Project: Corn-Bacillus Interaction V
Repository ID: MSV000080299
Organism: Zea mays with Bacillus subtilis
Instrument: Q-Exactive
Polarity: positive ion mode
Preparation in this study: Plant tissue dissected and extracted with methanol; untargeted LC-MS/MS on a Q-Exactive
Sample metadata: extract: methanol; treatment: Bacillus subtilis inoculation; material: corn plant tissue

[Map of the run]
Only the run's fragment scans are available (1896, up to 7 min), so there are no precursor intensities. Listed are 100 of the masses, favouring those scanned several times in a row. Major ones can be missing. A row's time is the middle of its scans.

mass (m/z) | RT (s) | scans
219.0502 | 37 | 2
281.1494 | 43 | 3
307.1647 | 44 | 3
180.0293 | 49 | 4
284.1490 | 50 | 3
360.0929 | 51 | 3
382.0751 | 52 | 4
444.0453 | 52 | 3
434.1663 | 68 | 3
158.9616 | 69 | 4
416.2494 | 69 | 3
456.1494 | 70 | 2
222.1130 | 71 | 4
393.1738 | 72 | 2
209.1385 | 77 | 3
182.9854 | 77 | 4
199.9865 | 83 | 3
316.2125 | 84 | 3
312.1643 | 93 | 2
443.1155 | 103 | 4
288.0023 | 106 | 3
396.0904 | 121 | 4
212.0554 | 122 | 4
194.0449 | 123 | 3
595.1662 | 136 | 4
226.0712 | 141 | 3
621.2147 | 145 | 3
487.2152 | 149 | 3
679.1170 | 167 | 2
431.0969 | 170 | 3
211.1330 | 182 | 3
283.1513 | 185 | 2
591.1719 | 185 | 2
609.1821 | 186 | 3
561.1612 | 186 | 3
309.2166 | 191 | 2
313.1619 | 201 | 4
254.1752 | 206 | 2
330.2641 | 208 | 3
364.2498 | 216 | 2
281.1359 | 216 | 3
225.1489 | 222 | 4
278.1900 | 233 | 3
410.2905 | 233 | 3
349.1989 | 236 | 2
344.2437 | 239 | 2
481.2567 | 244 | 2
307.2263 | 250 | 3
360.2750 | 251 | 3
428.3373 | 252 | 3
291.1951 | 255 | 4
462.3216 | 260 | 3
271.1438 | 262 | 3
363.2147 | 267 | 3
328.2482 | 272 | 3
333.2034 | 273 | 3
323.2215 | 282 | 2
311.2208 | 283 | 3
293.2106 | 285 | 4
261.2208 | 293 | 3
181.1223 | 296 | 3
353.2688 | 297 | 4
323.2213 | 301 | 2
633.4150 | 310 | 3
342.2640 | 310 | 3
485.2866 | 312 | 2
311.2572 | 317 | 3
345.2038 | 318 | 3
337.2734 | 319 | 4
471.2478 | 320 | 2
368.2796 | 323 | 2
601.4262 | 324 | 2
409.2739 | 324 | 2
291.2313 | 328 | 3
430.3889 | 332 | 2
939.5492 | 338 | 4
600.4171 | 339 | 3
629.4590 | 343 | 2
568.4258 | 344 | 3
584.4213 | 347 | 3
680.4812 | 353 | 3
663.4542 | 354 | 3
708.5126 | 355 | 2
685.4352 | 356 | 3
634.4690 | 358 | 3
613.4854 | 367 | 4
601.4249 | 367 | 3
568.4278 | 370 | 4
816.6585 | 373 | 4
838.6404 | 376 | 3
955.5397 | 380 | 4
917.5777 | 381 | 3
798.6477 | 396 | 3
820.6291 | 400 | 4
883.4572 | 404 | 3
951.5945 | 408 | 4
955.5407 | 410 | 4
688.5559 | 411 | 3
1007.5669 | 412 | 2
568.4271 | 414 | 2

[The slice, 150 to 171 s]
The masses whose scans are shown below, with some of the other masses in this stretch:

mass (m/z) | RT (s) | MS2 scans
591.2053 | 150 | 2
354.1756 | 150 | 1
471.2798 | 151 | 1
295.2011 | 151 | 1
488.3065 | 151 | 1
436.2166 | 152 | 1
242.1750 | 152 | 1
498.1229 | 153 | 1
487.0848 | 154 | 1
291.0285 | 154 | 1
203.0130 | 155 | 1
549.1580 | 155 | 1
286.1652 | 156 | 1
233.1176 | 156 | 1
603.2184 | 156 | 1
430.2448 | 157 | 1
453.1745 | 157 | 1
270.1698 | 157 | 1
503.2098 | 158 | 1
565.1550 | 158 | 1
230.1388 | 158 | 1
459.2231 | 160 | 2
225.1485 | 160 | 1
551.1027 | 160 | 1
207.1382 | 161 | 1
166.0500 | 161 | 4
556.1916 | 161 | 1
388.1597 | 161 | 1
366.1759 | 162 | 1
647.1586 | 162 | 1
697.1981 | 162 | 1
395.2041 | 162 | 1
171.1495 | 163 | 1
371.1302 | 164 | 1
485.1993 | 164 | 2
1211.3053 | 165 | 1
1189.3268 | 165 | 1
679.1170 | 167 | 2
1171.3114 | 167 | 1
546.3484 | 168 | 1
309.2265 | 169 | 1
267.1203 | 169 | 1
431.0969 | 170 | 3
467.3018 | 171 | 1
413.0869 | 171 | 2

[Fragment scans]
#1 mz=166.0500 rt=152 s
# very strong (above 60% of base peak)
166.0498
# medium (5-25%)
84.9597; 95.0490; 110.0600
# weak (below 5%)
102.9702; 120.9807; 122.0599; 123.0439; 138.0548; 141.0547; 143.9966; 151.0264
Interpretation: Probably not a sample metabolite as such: calcium adduct ion, CaC2H12N3O3+.

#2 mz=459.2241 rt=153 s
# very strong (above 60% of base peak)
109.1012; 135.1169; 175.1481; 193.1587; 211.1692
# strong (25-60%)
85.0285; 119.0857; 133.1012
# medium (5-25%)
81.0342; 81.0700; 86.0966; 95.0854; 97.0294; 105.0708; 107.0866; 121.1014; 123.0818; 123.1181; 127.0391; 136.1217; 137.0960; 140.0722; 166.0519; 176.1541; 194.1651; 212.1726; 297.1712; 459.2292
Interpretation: Mass differences fit C6H10O5 to 297.1712, C12H20O10 to 135.1169. Small ions: 135.1169 C10H15+, 133.1012 C10H13+, 121.1014 C9H13+, 119.0857 C9H11+, 109.1012 C8H13+, 107.0866 C8H11+, 105.0708 C8H9+, 97.0294 C5H5O2+, 95.0854 C7H11+, 86.0966 C5H12N+, 85.0285 C4H5O2+, 81.0700 C6H9+, 81.0342 C5H5O+. Commonly read as 86.0966 (leucine or isoleucine immonium), though other structures fit. Ranked ion formulas (unconfirmed): C23H31N4O6+ 0.08.

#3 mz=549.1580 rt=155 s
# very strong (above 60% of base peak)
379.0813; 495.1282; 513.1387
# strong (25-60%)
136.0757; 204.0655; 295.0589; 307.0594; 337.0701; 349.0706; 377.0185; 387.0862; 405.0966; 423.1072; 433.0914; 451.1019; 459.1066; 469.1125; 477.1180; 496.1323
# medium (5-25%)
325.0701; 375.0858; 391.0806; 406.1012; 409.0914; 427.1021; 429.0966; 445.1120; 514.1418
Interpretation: Likely formula C26H28O13 ([M+H]+, ion C26H29O13+). Likely class: Flavonoids.
Fragment ions: 295.0589 = C17H11O5+ | 307.0594 = C18H11O5+ | 325.0701 = C18H13O6+ | 337.0701 = C19H13O6+ | 387.0862 = C23H15O6+ | 405.0966 = C23H17O7+ | 423.1072 = C23H19O8+ | 427.1021 = C22H19O9+ | 429.0966 = C25H17O7+ | 433.0914 = C24H17O8+ | 445.1120 = C22H21O10+ | 451.1019 = C24H19O9+ | 459.1066 = C26H19O8+ | 469.1125 = C24H21O10+ | 477.1180 = C26H21O9+ | 495.1282 = C26H23O10+ (3 H2O lost) | 513.1387 = C26H25O11+ (2 H2O lost)
Candidates for C26H28O13 [M+H]+, with the chance of each: 7% CC1OC(c2c(O)c(C3OCC(O)C(O)C3O)c3oc(-c4ccc(O)cc4)cc(=O)c3c2O)C(O)C(O)C1O (in silico) | 3% CC1OC(c2c(O)c(C3OCC(O)C(O)C3O)c(O)c3c(=O)cc(-c4ccc(O)cc4)oc23)C(O)C(O)C1O (in silico) | 90% other

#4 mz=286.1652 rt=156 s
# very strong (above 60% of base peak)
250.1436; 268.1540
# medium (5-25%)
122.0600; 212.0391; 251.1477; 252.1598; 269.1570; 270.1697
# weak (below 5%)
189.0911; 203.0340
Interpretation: Likely formula C14H23NO5 ([M+H]+, ion C14H24NO5+).
Fragment ions: 122.0600 = C7H8NO+ | 189.0911 = C12H13O2+ | 250.1436 = C14H20NO3+ (2 H2O lost) | 268.1540 = C14H22NO4+ (H2O lost)

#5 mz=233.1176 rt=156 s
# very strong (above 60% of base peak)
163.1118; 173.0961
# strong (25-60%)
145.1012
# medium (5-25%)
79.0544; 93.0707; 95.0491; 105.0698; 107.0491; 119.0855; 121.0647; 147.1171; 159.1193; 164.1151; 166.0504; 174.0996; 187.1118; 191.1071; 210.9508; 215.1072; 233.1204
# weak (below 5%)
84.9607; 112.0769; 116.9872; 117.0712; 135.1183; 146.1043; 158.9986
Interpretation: Ion formula C14H17O3+; adduct and structure open.
Fragment ions: 79.0544 = C6H7+ | 93.0707 = C7H9+ | 95.0491 = C6H7O+ | 105.0698 = C8H9+ | 107.0491 = C7H7O+ | 119.0855 = C9H11+ | 121.0647 = C8H9O+ | 145.1012 = C11H13+ (C3H4O3 lost) | 147.1171 = C11H15+ (C3H2O3 lost) | 163.1118 = C11H15O+ (C3H2O2 lost) | 173.0961 = C12H13O+ (C2H4O2 lost) | 187.1118 = C13H15O+ (CH2O2 lost) | 191.1071 = C12H15O2+ (C2H2O lost) | 215.1072 = C14H15O2+ (H2O lost)

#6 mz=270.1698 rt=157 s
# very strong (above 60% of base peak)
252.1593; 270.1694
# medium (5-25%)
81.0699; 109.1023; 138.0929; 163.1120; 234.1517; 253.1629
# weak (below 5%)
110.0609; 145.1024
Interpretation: Likely formula C14H23NO4 ([M+H]+, ion C14H24NO4+).
Fragment ions: 81.0699 = C6H9+ | 110.0609 = C6H8NO+ | 163.1120 = C11H15O+ | 252.1593 = C14H22NO3+ (H2O lost) | 270.1694 = precursor

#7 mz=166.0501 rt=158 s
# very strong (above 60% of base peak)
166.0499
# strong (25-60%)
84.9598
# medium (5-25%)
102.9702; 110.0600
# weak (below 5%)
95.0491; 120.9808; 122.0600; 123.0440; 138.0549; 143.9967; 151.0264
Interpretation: Probably not a sample metabolite as such: calcium adduct ion, CaC2H12N3O3+.

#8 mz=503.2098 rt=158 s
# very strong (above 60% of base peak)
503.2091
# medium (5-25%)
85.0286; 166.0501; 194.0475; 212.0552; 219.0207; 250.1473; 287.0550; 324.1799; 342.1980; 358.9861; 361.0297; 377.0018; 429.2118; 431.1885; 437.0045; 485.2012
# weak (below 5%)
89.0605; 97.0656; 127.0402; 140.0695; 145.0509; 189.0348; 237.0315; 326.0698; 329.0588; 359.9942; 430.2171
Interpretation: Mass differences fit H2O to 485.2012, C2H2O3 to 429.2118. Small ions: 97.0656 C6H9O+, 89.0605 C4H9O2+, 85.0286 C4H5O2+. Ranked ion formulas (unconfirmed): C25H29F2N4O5+ 0.10.

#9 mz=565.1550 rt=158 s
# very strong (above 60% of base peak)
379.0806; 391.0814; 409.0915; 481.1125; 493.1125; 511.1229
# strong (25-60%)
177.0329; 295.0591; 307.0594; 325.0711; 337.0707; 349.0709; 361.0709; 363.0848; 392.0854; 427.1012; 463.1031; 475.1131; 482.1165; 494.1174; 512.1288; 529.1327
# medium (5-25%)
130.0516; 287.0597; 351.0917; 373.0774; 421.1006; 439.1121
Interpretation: Ion formula C26H29O14+; adduct and structure open.
Fragment ions: 287.0597 = C8H15O11+ | 295.0591 = C17H11O5+ | 307.0594 = C18H11O5+ | 325.0711 = C18H13O6+ | 337.0707 = C19H13O6+ | 351.0917 = C13H19O11+ | 373.0774 = C15H17O11+ | 421.1006 = C16H21O13+ | 427.1012 = C22H19O9+ | 463.1031 = C25H19O9+ | 481.1125 = C25H21O10+ | 493.1125 = C26H21O10+ | 511.1229 = C26H23O11+ (3 H2O lost) | 529.1327 = C26H25O12+ (2 H2O lost)

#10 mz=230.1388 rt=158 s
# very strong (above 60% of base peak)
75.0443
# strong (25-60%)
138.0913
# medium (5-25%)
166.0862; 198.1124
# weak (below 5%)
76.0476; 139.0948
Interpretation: Likely formula C11H19NO4 ([M+H]+, ion C11H20NO4+).
Fragment ions: 75.0443 = C3H7O2+ | 138.0913 = C8H12NO+ (C3H8O3 lost) | 166.0862 = C9H12NO2+ | 198.1124 = C10H16NO3+ (CH4O lost)

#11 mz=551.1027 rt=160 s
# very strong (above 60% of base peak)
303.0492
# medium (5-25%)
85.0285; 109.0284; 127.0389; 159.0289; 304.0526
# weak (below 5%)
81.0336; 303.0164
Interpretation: Likely formula C24H22O15 ([M+H]+, ion C24H23O15+). Likely class: Flavonoids.
Fragment ions: 81.0336 = C5H5O+ | 85.0285 = C4H5O2+ | 109.0284 = C6H5O2+ | 127.0389 = C6H7O3+ | 159.0289 = C6H7O5+ | 303.0492 = C15H11O7+

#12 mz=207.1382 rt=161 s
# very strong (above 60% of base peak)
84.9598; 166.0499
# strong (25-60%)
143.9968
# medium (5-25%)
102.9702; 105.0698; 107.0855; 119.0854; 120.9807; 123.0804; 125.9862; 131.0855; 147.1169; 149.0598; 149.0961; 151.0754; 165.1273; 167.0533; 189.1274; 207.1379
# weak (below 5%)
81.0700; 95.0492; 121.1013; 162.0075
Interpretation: Ion formula C13H19O2+; adduct and structure open. Much of the strong signal is not assigned to this ion.

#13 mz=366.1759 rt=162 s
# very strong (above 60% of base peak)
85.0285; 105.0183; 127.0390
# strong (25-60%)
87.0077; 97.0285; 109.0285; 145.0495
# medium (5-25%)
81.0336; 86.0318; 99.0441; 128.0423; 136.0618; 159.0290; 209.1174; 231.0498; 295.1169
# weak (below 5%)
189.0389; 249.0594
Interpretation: Likely formula C15H24O9 ([M+NH4]+, ion C15H28NO9+).
Fragment ions: 81.0336 = C5H5O+ | 85.0285 = C4H5O2+ | 87.0077 = C3H3O3+ | 97.0285 = C5H5O2+ | 99.0441 = C5H7O2+ | 105.0183 = C3H5O4+ | 109.0285 = C6H5O2+ | 127.0390 = C6H7O3+ | 145.0495 = C6H9O4+ | 159.0290 = C6H7O5+ | 189.0389 = C7H9O6+ | 209.1174 = C12H17O3+ | 249.0594 = C9H13O8+ | 295.1169 = C15H19O6+
Candidates for C15H24O9 [M+NH4]+, with the chance of each: 43% CCC=CCCOC1OC(COC(=O)CC(=O)O)C(O)C(O)C1O | 57% other

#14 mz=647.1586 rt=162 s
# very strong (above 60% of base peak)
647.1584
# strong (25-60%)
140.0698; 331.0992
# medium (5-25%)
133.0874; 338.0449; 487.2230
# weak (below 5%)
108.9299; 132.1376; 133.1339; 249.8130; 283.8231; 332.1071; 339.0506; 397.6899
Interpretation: Ion formula C28H32NaO16+; adduct and structure open. This scan alone may not settle the call.

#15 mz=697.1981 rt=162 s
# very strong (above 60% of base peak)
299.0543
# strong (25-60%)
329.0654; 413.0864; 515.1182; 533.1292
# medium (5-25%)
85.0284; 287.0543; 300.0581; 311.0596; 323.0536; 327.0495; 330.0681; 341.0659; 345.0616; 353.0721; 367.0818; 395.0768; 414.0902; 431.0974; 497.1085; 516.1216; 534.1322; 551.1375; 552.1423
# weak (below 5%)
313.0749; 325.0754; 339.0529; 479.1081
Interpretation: Best ion formula, uncertain: C31H37O18+.
Fragment ions: 85.0284 = C4H5O2+ | 287.0543 = C15H11O6+ | 299.0543 = C16H11O6+ | 311.0596 = C10H15O11+ | 313.0749 = C10H17O11+ | 323.0536 = C18H11O6+ | 325.0754 = C11H17O11+ | 327.0495 = C17H11O7+ | 329.0654 = C17H13O7+ | 341.0659 = C18H13O7+ | 345.0616 = C17H13O8+ | 353.0721 = C12H17O12+ | 367.0818 = C20H15O7+ | 395.0768 = C21H15O8+ | 413.0864 = C21H17O9+ | 431.0974 = C21H19O10+ | 515.1182 = C25H23O12+ | 533.1292 = C25H25O13+ | 551.1375 = C25H27O14+

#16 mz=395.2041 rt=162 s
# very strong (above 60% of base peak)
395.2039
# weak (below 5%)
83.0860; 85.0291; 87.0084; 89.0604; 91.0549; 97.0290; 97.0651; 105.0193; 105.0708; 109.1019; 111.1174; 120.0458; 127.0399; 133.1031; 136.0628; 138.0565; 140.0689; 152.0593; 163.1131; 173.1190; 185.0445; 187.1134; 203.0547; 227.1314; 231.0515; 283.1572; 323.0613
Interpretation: Small ions: 127.0399 C6H7O3+, 111.1174 C8H15+, 109.1019 C8H13+, 105.0708 C8H9+, 97.0290 C5H5O2+, 91.0549 C7H7+, 89.0604 C4H9O2+, 87.0084 C3H3O3+, 85.0291 C4H5O2+, 83.0860 C6H11+. Commonly read as 91.0549 (benzyl or tropylium), 89.0604 (polyethylene glycol unit), though other structures fit.

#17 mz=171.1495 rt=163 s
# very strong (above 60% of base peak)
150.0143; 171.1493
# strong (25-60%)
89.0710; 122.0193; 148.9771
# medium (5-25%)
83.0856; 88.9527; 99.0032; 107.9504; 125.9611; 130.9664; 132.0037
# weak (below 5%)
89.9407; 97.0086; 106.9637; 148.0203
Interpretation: Best ion formula, uncertain: C9H19N2O+. The call may need more than this one scan. Much of the strong signal is not assigned to this ion.

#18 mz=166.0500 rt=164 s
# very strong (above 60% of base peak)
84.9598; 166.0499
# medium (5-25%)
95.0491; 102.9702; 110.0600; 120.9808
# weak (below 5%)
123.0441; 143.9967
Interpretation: Probably not a sample metabolite as such: calcium adduct ion, CaC2H12N3O3+.

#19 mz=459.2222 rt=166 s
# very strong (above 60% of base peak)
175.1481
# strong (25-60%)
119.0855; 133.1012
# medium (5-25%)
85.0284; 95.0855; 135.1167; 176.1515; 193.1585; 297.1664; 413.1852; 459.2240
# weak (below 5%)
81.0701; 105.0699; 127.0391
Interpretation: Likely formula C22H34O10 ([M+H]+, ion C22H35O10+).
Fragment ions: 81.0701 = C6H9+ | 85.0284 = C4H5O2+ | 95.0855 = C7H11+ | 105.0699 = C8H9+ | 119.0855 = C9H11+ | 127.0391 = C6H7O3+ | 133.1012 = C10H13+ | 135.1167 = C10H15+ | 175.1481 = C13H19+ | 193.1585 = C13H21O+ | 459.2240 = precursor

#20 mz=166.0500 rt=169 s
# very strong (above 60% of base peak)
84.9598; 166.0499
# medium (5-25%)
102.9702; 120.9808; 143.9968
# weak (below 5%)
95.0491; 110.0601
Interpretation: Probably not a sample metabolite as such: calcium adduct ion, CaC2H12N3O3+.

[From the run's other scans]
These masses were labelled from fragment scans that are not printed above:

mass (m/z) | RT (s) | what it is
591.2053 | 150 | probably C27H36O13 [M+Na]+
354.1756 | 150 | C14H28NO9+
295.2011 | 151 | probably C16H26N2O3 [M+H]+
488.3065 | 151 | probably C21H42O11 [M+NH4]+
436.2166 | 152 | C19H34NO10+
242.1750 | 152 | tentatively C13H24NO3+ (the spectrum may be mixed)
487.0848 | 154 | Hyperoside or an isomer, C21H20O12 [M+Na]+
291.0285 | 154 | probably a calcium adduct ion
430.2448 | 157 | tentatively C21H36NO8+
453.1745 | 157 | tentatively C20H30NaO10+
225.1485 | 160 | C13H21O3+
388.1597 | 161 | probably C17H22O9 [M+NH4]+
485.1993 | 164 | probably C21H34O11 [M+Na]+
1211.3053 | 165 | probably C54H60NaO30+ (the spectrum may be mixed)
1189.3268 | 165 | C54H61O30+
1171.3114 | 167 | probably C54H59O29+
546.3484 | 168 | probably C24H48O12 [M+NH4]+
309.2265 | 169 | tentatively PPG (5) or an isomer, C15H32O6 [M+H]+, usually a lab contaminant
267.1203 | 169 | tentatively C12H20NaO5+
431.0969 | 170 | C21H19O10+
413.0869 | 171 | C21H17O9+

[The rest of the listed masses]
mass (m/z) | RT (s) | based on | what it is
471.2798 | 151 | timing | probably [M+H]+ of the molecule that gives 488.3065 (C21H42O11)
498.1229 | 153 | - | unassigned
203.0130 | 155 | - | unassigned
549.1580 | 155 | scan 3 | probably C26H28O13 [M+H]+
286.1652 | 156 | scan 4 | probably C14H23NO5 [M+H]+
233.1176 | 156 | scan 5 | C14H17O3+
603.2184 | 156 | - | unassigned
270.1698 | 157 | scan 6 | probably C14H23NO4 [M+H]+
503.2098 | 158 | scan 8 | unassigned
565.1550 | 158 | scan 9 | C26H29O14+
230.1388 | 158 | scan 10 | probably C11H19NO4 [M+H]+
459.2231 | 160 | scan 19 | probably C22H34O10 [M+H]+
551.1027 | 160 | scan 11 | probably C24H22O15 [M+H]+
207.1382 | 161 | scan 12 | probably C13H19O2+ (the spectrum may be mixed)
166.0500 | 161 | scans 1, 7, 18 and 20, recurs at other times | probably a calcium adduct ion (perhaps background, or a peak's tail)
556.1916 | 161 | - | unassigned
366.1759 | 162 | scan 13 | probably C15H24O9 [M+NH4]+
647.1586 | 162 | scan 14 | probably C28H32NaO16+
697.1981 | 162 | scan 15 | tentatively C31H37O18+
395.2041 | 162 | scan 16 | unassigned
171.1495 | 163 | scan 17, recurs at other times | tentatively C9H19N2O+ (the spectrum may be mixed) (perhaps background, or a peak's tail)
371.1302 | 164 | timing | probably [M+Na]+ of the molecule that gives 366.1759 (C15H24O9)
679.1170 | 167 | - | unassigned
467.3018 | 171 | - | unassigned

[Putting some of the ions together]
- At 151 s, 2 masses probably come from one molecule, C21H42O11: 488.3065 [M+NH4]+ and 471.2798 [M+H]+.
- At 162 s, 2 masses probably come from one molecule, C15H24O9: 366.1759 [M+NH4]+ and 371.1302 [M+Na]+.